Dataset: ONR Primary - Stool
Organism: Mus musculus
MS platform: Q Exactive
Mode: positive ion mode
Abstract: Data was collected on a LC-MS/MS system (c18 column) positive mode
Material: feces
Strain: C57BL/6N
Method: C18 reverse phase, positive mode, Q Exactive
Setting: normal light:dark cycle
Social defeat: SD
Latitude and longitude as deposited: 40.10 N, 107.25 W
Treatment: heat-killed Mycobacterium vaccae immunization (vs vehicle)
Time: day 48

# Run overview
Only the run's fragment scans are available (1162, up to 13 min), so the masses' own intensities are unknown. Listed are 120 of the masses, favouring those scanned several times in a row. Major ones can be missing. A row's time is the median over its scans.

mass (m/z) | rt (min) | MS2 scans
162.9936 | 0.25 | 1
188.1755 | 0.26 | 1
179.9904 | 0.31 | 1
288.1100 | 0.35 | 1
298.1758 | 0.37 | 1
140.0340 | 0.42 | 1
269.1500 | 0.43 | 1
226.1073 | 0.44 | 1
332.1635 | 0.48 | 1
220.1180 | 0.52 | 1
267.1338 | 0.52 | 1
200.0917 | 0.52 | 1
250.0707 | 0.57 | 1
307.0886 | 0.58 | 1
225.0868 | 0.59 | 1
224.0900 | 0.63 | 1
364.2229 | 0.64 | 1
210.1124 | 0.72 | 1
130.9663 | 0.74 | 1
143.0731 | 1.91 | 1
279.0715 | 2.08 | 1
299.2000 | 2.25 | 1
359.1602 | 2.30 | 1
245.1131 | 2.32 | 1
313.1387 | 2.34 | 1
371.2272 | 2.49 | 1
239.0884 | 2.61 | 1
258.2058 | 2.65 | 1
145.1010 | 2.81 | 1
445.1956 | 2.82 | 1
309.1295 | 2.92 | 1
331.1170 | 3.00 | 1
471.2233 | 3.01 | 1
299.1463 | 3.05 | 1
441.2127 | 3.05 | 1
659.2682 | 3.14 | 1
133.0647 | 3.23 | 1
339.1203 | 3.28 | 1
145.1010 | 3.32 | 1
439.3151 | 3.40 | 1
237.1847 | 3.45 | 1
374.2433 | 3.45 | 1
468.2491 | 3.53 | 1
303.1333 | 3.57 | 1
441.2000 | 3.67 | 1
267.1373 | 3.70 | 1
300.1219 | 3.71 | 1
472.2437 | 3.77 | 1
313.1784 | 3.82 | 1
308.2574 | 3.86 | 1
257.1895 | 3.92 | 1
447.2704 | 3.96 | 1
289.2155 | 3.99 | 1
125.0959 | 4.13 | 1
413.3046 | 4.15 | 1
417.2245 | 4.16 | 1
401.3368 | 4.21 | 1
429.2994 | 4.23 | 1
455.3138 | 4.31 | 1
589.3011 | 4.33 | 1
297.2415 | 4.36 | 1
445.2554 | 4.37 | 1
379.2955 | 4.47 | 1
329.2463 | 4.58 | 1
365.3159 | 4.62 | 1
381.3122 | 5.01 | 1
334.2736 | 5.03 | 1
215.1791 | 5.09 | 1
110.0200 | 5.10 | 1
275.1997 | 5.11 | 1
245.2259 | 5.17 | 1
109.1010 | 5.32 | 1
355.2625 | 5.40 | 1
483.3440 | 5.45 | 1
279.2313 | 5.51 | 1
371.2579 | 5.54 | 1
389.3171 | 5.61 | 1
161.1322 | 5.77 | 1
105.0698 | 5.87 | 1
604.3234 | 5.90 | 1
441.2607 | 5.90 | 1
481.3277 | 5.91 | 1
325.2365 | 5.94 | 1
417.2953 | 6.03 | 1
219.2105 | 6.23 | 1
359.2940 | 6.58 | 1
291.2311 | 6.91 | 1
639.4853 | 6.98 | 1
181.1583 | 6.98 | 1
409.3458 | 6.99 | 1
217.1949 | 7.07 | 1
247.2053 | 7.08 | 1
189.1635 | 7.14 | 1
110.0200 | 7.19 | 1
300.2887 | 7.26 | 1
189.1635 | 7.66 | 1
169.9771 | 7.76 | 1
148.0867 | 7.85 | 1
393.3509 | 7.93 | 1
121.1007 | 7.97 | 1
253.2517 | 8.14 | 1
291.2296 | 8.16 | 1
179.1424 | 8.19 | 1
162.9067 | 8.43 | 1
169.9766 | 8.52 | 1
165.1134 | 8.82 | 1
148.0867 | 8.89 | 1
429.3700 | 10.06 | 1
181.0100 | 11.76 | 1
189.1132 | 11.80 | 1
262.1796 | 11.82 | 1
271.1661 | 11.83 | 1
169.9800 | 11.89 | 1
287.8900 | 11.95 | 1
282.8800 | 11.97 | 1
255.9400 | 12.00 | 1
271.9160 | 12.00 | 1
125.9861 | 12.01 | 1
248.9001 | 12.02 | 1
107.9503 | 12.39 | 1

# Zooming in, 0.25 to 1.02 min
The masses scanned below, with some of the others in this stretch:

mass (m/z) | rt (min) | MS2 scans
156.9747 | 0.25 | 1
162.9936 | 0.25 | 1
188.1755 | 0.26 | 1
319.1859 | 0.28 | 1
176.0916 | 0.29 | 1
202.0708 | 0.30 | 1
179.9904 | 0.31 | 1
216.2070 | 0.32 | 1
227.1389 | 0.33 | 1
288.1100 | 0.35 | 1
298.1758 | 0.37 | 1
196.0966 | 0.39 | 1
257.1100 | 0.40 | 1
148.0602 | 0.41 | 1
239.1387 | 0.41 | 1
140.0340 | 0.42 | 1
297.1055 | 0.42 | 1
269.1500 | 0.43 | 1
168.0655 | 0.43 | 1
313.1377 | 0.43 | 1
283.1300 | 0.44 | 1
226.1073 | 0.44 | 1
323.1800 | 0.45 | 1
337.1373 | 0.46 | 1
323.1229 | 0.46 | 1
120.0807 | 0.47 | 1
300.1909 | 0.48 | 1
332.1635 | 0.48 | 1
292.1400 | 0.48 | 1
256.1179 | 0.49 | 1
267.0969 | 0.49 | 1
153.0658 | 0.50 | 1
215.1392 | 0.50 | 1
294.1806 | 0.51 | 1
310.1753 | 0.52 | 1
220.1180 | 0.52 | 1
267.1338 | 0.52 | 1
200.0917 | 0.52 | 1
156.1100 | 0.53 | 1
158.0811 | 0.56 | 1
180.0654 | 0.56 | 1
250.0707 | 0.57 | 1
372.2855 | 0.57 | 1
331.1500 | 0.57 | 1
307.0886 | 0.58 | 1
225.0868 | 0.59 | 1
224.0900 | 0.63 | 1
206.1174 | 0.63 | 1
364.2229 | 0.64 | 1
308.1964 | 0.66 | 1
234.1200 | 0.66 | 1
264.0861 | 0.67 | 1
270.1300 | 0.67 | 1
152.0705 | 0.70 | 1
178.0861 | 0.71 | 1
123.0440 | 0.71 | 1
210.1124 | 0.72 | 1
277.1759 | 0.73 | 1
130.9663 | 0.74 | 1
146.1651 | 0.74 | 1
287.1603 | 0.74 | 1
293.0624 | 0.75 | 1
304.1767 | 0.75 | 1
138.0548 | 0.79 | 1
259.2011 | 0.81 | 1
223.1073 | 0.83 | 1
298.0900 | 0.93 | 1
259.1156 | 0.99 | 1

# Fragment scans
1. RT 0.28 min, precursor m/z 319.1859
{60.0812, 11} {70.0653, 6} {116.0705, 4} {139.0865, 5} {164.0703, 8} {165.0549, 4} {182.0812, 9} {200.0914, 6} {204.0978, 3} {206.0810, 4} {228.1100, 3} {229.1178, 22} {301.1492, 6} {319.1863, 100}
Best ion formula, uncertain: C14H27N2O6+. A better scan would help confirm this.
Peaks:
60.0812: C3H10N+
70.0653: C4H8N+
116.0705: C5H10NO2+
139.0865: C7H11N2O+
164.0703: C9H10NO2+
165.0549: C9H9O3+
200.0914: C9H14NO4+
206.0810: C11H12NO3+
228.1100: C10H16N2O4+•
229.1178: C10H17N2O4+
319.1863: C14H27N2O6+ precursor

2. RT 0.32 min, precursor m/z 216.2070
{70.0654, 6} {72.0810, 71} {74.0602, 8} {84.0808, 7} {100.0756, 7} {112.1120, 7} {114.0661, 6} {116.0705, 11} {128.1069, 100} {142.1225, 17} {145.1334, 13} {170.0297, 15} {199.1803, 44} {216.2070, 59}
C11H26N3O+; most likely C11H25N3O as [M+H]+. No structure assigned. Class: Carboximidic acids and derivatives.
Peaks:
70.0654: C4H8N+
72.0810: C4H10N+
74.0602: C3H8NO+
84.0808: C5H10N+
100.0756: C5H10NO+
112.1120: C7H14N+
128.1069: C7H14NO+
142.1225: C8H16NO+
145.1334: C7H17N2O+
199.1803: C11H23N2O+
216.2070: C11H26N3O+ precursor
Chance of each structure for C11H25N3O [M+H]+:
CCCC(=O)NCCCNCCCCN (in silico), p=0.11
N-[3-(4-aminobutylamino)propyl]-2-methylpropanamide, CC(C)C(=O)NCCCNCCCCN (in silico), p=0.04
none of these, p=0.85

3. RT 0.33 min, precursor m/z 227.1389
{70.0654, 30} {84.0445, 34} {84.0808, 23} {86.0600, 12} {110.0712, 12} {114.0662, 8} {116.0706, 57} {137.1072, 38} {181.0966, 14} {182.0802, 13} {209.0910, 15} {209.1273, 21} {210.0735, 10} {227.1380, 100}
Best ion formula, uncertain: C11H19N2O3+. Class: Carboxylic acids and derivatives.
Peaks:
70.0654: C4H8N+
84.0445: C4H6NO+
84.0808: C5H10N+
86.0600: C4H8NO+
116.0706: C5H10NO2+
137.1072: C8H13N2+
181.0966: C9H13N2O2+
182.0802: C9H12NO3+
227.1380: C11H19N2O3+ precursor

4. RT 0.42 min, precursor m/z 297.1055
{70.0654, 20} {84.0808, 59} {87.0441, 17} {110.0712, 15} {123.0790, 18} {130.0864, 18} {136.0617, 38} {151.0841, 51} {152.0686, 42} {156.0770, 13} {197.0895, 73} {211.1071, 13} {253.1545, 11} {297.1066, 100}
C11H18N2NaO6+; most likely C11H18N2O6 as [M+Na]+. No structure assigned. Class: Carboxylic acids and derivatives.
Peaks:
70.0654: C4H8N+
84.0808: C5H10N+
87.0441: C4H7O2+
130.0864: C6H12NO2+
151.0841: C6H12N2NaO+
152.0686: C6H11NNaO2+
197.0895: C7H14N2NaO3+
211.1071: C10H15N2O3+
297.1066: C11H18N2NaO6+ precursor

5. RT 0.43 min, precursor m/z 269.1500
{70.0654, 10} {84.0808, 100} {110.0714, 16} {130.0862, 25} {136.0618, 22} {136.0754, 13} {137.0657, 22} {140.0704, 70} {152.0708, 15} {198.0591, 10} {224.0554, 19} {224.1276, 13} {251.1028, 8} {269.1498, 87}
Small ions: 152.0708 C8H10NO2+, 140.0704 C7H10NO2+, 136.0618 C5H6N5+, 130.0862 C6H12NO2+, 84.0808 C5H10N+, 70.0654 C4H8N+. Commonly read as 136.0618 (protonated adenine), 84.0808 (lysine or pipecolate immonium), though other structures fit.

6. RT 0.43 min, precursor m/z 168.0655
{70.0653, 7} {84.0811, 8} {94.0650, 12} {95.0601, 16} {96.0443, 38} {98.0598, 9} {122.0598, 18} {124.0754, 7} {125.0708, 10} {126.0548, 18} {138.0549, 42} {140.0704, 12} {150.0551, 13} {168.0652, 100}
Ion formula C8H10NO3+; adduct and structure open.
Peaks:
70.0653: C4H8N+
84.0811: C5H10N+
94.0650: C6H8N+
96.0443: C5H6NO+
98.0598: C5H8NO+
122.0598: C7H8NO+
124.0754: C7H10NO+
126.0548: C6H8NO2+
138.0549: C7H8NO2+
140.0704: C7H10NO2+
150.0551: C8H8NO2+
168.0652: C8H10NO3+ precursor

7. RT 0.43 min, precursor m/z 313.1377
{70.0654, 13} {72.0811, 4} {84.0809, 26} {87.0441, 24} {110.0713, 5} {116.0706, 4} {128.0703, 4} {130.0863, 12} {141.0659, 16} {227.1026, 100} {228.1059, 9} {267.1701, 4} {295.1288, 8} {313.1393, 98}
Best ion formula, uncertain: C14H21N2O6+.
Peaks:
70.0654: C4H8N+
72.0811: C4H10N+
84.0809: C5H10N+
87.0441: C4H7O2+
116.0706: C5H10NO2+
128.0703: C6H10NO2+
130.0863: C6H12NO2+
141.0659: C6H9N2O2+
227.1026: C10H15N2O4+
295.1288: C14H19N2O5+
313.1393: C14H21N2O6+ precursor

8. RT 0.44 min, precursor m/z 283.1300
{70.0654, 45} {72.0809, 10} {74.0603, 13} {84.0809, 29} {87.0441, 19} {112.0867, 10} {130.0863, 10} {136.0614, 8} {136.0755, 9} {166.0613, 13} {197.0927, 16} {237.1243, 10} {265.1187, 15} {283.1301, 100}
Neutral losses: H2O to 265.1187, CH2O2 to 237.1243. Small ions: 136.0755 C8H10NO+, 130.0863 C6H12NO2+, 112.0867 C5H10N3+, 87.0441 C4H7O2+, 84.0809 C5H10N+, 74.0603 C3H8NO+, 72.0809 C4H10N+, 70.0654 C4H8N+. Commonly read as 136.0755 (tyrosine immonium), 84.0809 (lysine or pipecolate immonium), 70.0654 (proline immonium), though other structures fit.

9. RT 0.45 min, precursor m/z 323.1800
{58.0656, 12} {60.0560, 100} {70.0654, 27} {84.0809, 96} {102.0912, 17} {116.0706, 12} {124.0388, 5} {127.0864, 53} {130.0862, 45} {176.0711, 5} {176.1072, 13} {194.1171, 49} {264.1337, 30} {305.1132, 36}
Small ions: 130.0862 C6H12NO2+, 127.0864 C6H11N2O+, 116.0706 C5H10NO2+, 102.0912 C5H12NO+, 84.0809 C5H10N+, 70.0654 C4H8N+, 58.0656 C3H8N+. Commonly read as 84.0809 (lysine or pipecolate immonium), 70.0654 (proline immonium), though other structures fit.

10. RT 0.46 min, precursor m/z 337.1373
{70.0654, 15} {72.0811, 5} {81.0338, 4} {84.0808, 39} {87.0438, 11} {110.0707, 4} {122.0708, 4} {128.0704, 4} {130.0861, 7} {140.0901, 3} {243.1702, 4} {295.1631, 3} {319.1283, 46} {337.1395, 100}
Candidate ion formulas, none certain: C16H21N2O6+, score 0.64. Top candidate: [M+H]+ of C16H20N2O6. Assuming C16H21N2O6+: peaks explained: 319.1283 C16H19N2O5+, 130.0861 C6H12NO2+, 128.0704 C6H10NO2+, 87.0438 C4H7O2+, 84.0808 C5H10N+, 81.0338 C5H5O+, 72.0811 C4H10N+, 70.0654 C4H8N+. Neutral losses: H2O to 319.1283.

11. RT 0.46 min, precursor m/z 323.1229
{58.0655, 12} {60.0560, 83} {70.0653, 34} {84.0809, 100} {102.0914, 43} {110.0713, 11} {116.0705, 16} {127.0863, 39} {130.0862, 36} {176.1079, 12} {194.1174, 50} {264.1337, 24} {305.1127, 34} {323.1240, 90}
Best ion formula, uncertain: C15H19N2O6+. A better scan would help confirm this.
Peaks:
58.0655: C3H8N+
70.0653: C4H8N+
84.0809: C5H10N+
102.0914: C5H12NO+
116.0705: C5H10NO2+
127.0863: C6H11N2O+
130.0862: C6H12NO2+
194.1174: C11H16NO2+
305.1127: C15H17N2O5+
323.1240: C15H19N2O6+ precursor

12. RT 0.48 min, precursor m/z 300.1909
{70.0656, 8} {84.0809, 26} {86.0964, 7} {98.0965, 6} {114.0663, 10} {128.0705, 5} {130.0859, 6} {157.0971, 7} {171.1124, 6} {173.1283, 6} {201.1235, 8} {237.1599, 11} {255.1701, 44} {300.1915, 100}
Best ion formula, uncertain: C14H26N3O4+. A better scan would help confirm this.
Peaks:
70.0656: C4H8N+
84.0809: C5H10N+
86.0964: C5H12N+
98.0965: C6H12N+
114.0663: C4H8N3O+
128.0705: C6H10NO2+
130.0859: C6H12NO2+
157.0971: C7H13N2O2+
171.1124: C8H15N2O2+
173.1283: C8H17N2O2+
201.1235: C9H17N2O3+
237.1599: C13H21N2O2+
255.1701: C13H23N2O3+
300.1915: C14H26N3O4+ precursor

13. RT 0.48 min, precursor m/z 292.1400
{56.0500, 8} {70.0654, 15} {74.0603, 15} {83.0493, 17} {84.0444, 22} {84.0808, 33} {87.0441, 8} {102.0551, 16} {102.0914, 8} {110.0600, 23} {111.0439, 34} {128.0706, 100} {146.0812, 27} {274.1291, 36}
Ion C13H18N5O3+; neutral C13H17N5O3, RDBE 8; structure open.
Peaks:
56.0500: C3H6N+
70.0654: C4H8N+
74.0603: C3H8NO+
83.0493: C5H7O+
84.0444: C4H6NO+
84.0808: C5H10N+
87.0441: C4H7O2+
102.0551: C4H8NO2+
102.0914: C5H12NO+
110.0600: C6H8NO+
111.0439: C6H7O2+
128.0706: C6H10NO2+
146.0812: C6H12NO3+
274.1291: C13H16N5O2+

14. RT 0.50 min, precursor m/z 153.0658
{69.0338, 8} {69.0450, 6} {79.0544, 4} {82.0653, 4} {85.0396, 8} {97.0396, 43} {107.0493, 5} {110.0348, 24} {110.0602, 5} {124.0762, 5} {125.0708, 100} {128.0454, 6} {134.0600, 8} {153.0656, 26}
Ion formula C7H9N2O2+; adduct and structure open.
Peaks:
69.0338: C4H5O+
69.0450: C3H5N2+
82.0653: C5H8N+
85.0396: C3H5N2O+
97.0396: C4H5N2O+
110.0602: C6H8NO+
125.0708: C6H9N2O+
153.0656: C7H9N2O2+ precursor
Chance of each structure for C7H10N2O3 [M+H-H2O]+:
4-(2-oxo-1H-imidazol-3-yl)butanoic acid, O=C(O)CCCn1cc[nH]c1=O, p=0.18
none of these, p=0.82

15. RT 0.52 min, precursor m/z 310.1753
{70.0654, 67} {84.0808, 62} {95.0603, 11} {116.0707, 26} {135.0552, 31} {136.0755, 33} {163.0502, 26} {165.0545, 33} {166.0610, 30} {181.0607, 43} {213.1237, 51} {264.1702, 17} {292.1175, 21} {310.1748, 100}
C15H24N3O4+; most likely C15H23N3O4 as [M+H]+. No structure assigned.
Peaks:
70.0654: C4H8N+
84.0808: C5H10N+
95.0603: C5H7N2+
116.0707: C5H10NO2+
135.0552: C7H7N2O+
136.0755: C8H10NO+
163.0502: C8H7N2O2+
165.0545: C9H9O3+
166.0610: C7H8N3O2+
181.0607: C8H9N2O3+
213.1237: C10H17N2O3+
264.1702: C14H22N3O2+
310.1748: C15H24N3O4+ precursor
Chance of each structure for C15H23N3O4 [M+H]+:
Pro-Pro-Pro, O=C(O)C1CCCN1C(=O)C1CCCN1C(=O)C1CCCN1, p=0.32
tyrosyllysine, NCCCCC(NC(=O)C(N)Cc1ccc(O)cc1)C(=O)O, p=0.03
none of these, p=0.65

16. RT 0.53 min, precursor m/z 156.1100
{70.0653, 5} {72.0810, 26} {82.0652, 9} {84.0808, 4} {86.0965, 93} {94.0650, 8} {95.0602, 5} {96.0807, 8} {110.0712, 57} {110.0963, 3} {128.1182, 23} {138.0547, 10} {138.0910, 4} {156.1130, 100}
Small ions: 110.0712 C5H8N3+, 86.0965 C5H12N+, 72.0810 C4H10N+. Commonly read as 110.0712 (histidine immonium), 86.0965 (leucine or isoleucine immonium), though other structures fit.

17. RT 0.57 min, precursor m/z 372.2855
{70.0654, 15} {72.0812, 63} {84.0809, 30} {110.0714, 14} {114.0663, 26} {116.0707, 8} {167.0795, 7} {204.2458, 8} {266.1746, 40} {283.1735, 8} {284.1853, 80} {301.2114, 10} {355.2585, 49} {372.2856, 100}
Level 4: C19H37N3O4 | [M+H]+.
Peaks:
70.0654: C4H8N+
72.0812: C4H10N+
84.0809: C5H10N+
110.0714: C5H8N3+
114.0663: C4H8N3O+
284.1853: C15H26NO4+
301.2114: C15H29N2O4+
355.2585: C19H35N2O4+
372.2856: C19H38N3O4+ precursor

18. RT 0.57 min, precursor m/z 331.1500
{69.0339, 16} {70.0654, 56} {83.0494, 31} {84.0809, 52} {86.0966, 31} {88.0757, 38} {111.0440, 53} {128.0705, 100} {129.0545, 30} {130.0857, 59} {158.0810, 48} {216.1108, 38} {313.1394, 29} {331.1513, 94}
Candidate ion formulas, none certain: C14H23N2O7+, score 0.59. Top candidate: [M+H]+ of C14H22N2O7. Assuming C14H23N2O7+: assigned ions: 313.1394 C14H21N2O6+, 158.0810 C7H12NO3+, 130.0857 C6H12NO2+, 129.0545 C6H9O3+, 128.0705 C6H10NO2+, 111.0440 C6H7O2+, 88.0757 C4H10NO+, 86.0966 C5H12N+, 84.0809 C5H10N+, 83.0494 C5H7O+, 70.0654 C4H8N+, 69.0339 C4H5O+. Neutral losses: H2O to 313.1394, C8H13NO5 to 128.0705.

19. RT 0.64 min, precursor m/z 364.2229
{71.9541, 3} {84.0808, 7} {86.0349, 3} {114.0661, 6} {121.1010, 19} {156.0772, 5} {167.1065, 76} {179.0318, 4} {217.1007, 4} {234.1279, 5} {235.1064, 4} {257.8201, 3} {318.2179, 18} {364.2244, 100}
Best ion formula, uncertain: C19H30N3O4+.
Peaks:
84.0808: C5H10N+
114.0661: C4H8N3O+
121.1010: C9H13+
156.0772: C6H10N3O2+
167.1065: C10H15O2+
217.1007: C17H13+
234.1279: C17H16N+
318.2179: C18H28N3O2+
364.2244: C19H30N3O4+ precursor

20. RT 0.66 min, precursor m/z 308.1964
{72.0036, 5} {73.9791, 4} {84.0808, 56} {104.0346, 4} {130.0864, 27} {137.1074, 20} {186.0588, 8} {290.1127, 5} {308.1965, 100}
Ion formula C16H26N3O3+; adduct and structure open. Class: Carboxylic acids and derivatives.
Peaks:
84.0808: C5H10N+
104.0346: C3H6NO3+
130.0864: C6H12NO2+
137.1074: C8H13N2+
308.1965: C16H26N3O3+ precursor
Chance of each structure for C16H25N3O3 [M+H]+:
CC(=O)NC(CCCCn1c(C)nc2c1CCCC2)C(=O)O (in silico), p=0.09
CC(=O)NC(CCCCn1ccnc1C1CCCC1)C(=O)O (in silico), p=0.04
none of these, p=0.87

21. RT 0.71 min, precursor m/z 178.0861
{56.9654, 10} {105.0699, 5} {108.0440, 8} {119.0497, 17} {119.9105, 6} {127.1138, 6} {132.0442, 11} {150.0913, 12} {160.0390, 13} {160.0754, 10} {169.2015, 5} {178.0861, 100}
Ion formula C10H12NO2+; adduct and structure open. May be an in-source fragment.
Peaks:
105.0699: C8H9+
108.0440: C6H6NO+
119.0497: C8H7O+
132.0442: C8H6NO+
150.0913: C9H12NO+
160.0754: C10H10NO+
178.0861: C10H12NO2+ precursor

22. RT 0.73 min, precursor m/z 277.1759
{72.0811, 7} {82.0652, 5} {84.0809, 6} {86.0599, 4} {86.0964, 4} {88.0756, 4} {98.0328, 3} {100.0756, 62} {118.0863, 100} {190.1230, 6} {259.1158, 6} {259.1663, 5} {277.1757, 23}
C12H25N2O5+; most likely C12H24N2O5 as [M+H]+. No structure assigned. Class: Carboxylic acids and derivatives.
Peaks:
72.0811: C4H10N+
82.0652: C5H8N+
84.0809: C5H10N+
88.0756: C4H10NO+
100.0756: C5H10NO+
118.0863: C5H12NO2+
259.1663: C12H23N2O4+
277.1757: C12H25N2O5+ precursor

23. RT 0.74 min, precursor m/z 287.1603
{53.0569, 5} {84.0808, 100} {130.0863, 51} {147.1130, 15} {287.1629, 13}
Best ion formula, uncertain: C13H23N2O5+. Class: Carboxylic acids and derivatives.
Peaks:
84.0808: C5H10N+
130.0863: C6H12NO2+
147.1130: C6H15N2O2+
287.1629: C13H23N2O5+ precursor

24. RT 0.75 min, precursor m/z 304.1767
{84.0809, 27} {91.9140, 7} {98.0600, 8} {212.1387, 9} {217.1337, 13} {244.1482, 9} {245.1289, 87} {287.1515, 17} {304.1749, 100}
C15H22N5O2+; most likely C15H21N5O2 as [M+H]+. No structure assigned.
Peaks:
84.0809: C5H10N+
98.0600: C5H8NO+
212.1387: C10H18N3O2+
217.1337: C13H17N2O+
245.1289: C14H17N2O2+
304.1749: C15H22N5O2+ precursor
Chance of each structure for C15H21N5O2 [M+H]+:
N=C(N)NCCCC1NC(=O)C(Cc2ccccc2)NC1=O, p=0.35
none of these, p=0.65

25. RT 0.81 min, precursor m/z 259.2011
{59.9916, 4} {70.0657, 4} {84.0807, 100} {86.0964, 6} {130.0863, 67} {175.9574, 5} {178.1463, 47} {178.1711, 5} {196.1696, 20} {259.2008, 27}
C13H27N2O3+; most likely C13H26N2O3 as [M+H]+. No structure assigned. Class: Carboxylic acids and derivatives.
Peaks:
70.0657: C4H8N+
84.0807: C5H10N+
86.0964: C5H12N+
130.0863: C6H12NO2+
178.1463: C11H18N2+•
196.1696: C12H22NO+
259.2008: C13H27N2O3+ precursor

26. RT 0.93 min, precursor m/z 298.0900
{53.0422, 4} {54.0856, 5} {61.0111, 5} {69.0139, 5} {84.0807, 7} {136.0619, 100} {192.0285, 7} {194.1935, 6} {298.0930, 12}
Small ions: 136.0619 C5H6N5+, 84.0807 C5H10N+. Commonly read as 136.0619 (protonated adenine), though other structures fit.

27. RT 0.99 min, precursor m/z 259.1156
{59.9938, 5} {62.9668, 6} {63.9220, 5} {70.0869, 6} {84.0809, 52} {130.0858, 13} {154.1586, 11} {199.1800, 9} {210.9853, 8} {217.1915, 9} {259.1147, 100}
Small ions: 84.0809 C5H10N+. Commonly read as 84.0809 (lysine or pipecolate immonium), though other structures fit.

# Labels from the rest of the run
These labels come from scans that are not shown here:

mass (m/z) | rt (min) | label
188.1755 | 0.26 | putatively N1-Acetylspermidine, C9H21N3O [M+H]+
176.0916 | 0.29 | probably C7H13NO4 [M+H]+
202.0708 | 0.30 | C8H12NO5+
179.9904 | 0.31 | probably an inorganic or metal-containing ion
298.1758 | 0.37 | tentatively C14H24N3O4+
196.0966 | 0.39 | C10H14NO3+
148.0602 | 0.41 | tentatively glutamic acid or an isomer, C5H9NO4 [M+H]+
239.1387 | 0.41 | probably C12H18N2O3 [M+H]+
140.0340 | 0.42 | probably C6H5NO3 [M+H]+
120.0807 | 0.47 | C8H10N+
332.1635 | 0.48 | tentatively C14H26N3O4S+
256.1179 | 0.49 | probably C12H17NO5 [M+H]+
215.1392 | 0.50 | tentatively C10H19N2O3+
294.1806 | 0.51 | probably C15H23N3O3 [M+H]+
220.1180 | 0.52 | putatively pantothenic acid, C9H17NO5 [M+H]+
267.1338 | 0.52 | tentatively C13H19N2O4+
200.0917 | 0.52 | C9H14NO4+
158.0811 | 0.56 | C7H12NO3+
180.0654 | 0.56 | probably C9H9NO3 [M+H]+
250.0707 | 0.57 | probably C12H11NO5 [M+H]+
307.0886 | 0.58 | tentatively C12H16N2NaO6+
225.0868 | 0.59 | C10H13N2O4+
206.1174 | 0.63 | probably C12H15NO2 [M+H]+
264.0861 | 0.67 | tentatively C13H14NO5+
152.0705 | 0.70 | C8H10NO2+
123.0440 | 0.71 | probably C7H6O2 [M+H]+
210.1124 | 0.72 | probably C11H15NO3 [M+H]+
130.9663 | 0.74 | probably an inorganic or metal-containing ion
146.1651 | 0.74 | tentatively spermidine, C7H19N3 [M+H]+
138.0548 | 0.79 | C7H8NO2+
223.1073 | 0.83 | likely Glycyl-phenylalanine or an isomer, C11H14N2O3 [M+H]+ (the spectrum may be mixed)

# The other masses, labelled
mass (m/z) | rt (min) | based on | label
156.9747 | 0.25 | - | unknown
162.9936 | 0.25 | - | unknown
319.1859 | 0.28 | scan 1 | tentatively C14H27N2O6+
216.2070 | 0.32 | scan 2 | probably C11H25N3O [M+H]+
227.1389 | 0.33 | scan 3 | tentatively C11H19N2O3+
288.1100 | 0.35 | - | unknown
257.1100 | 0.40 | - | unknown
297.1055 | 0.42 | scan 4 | probably C11H18N2O6 [M+Na]+
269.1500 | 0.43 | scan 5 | unknown
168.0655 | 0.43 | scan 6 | C8H10NO3+
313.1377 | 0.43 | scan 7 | tentatively C14H21N2O6+
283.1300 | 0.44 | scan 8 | unknown
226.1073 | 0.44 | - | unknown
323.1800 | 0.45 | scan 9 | unknown
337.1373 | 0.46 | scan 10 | unknown
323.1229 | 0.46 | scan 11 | tentatively C15H19N2O6+
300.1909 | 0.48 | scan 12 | tentatively C14H26N3O4+
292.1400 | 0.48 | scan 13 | C13H18N5O3+
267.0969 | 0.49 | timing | probably [M+NH4]+ of the molecule that gives 250.0707 (C12H11NO5)
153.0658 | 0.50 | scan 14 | C7H9N2O2+
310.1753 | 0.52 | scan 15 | probably C15H23N3O4 [M+H]+
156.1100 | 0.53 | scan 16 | unknown
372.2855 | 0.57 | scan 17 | probably C19H37N3O4 [M+H]+
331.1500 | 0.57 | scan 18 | unknown
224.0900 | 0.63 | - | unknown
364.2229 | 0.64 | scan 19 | tentatively C19H30N3O4+
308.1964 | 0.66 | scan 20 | C16H26N3O3+
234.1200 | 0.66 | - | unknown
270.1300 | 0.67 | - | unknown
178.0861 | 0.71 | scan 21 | C10H12NO2+
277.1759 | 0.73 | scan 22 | probably C12H24N2O5 [M+H]+
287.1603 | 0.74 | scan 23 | tentatively C13H23N2O5+
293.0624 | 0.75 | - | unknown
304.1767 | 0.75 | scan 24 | probably C15H21N5O2 [M+H]+
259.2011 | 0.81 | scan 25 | probably C13H26N2O3 [M+H]+
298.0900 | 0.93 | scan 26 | unknown
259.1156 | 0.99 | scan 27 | unknown

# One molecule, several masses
- At 0.57 min, 2 masses probably come from one molecule, C12H11NO5: 250.0707 [M+H]+ and 267.0969 [M+NH4]+.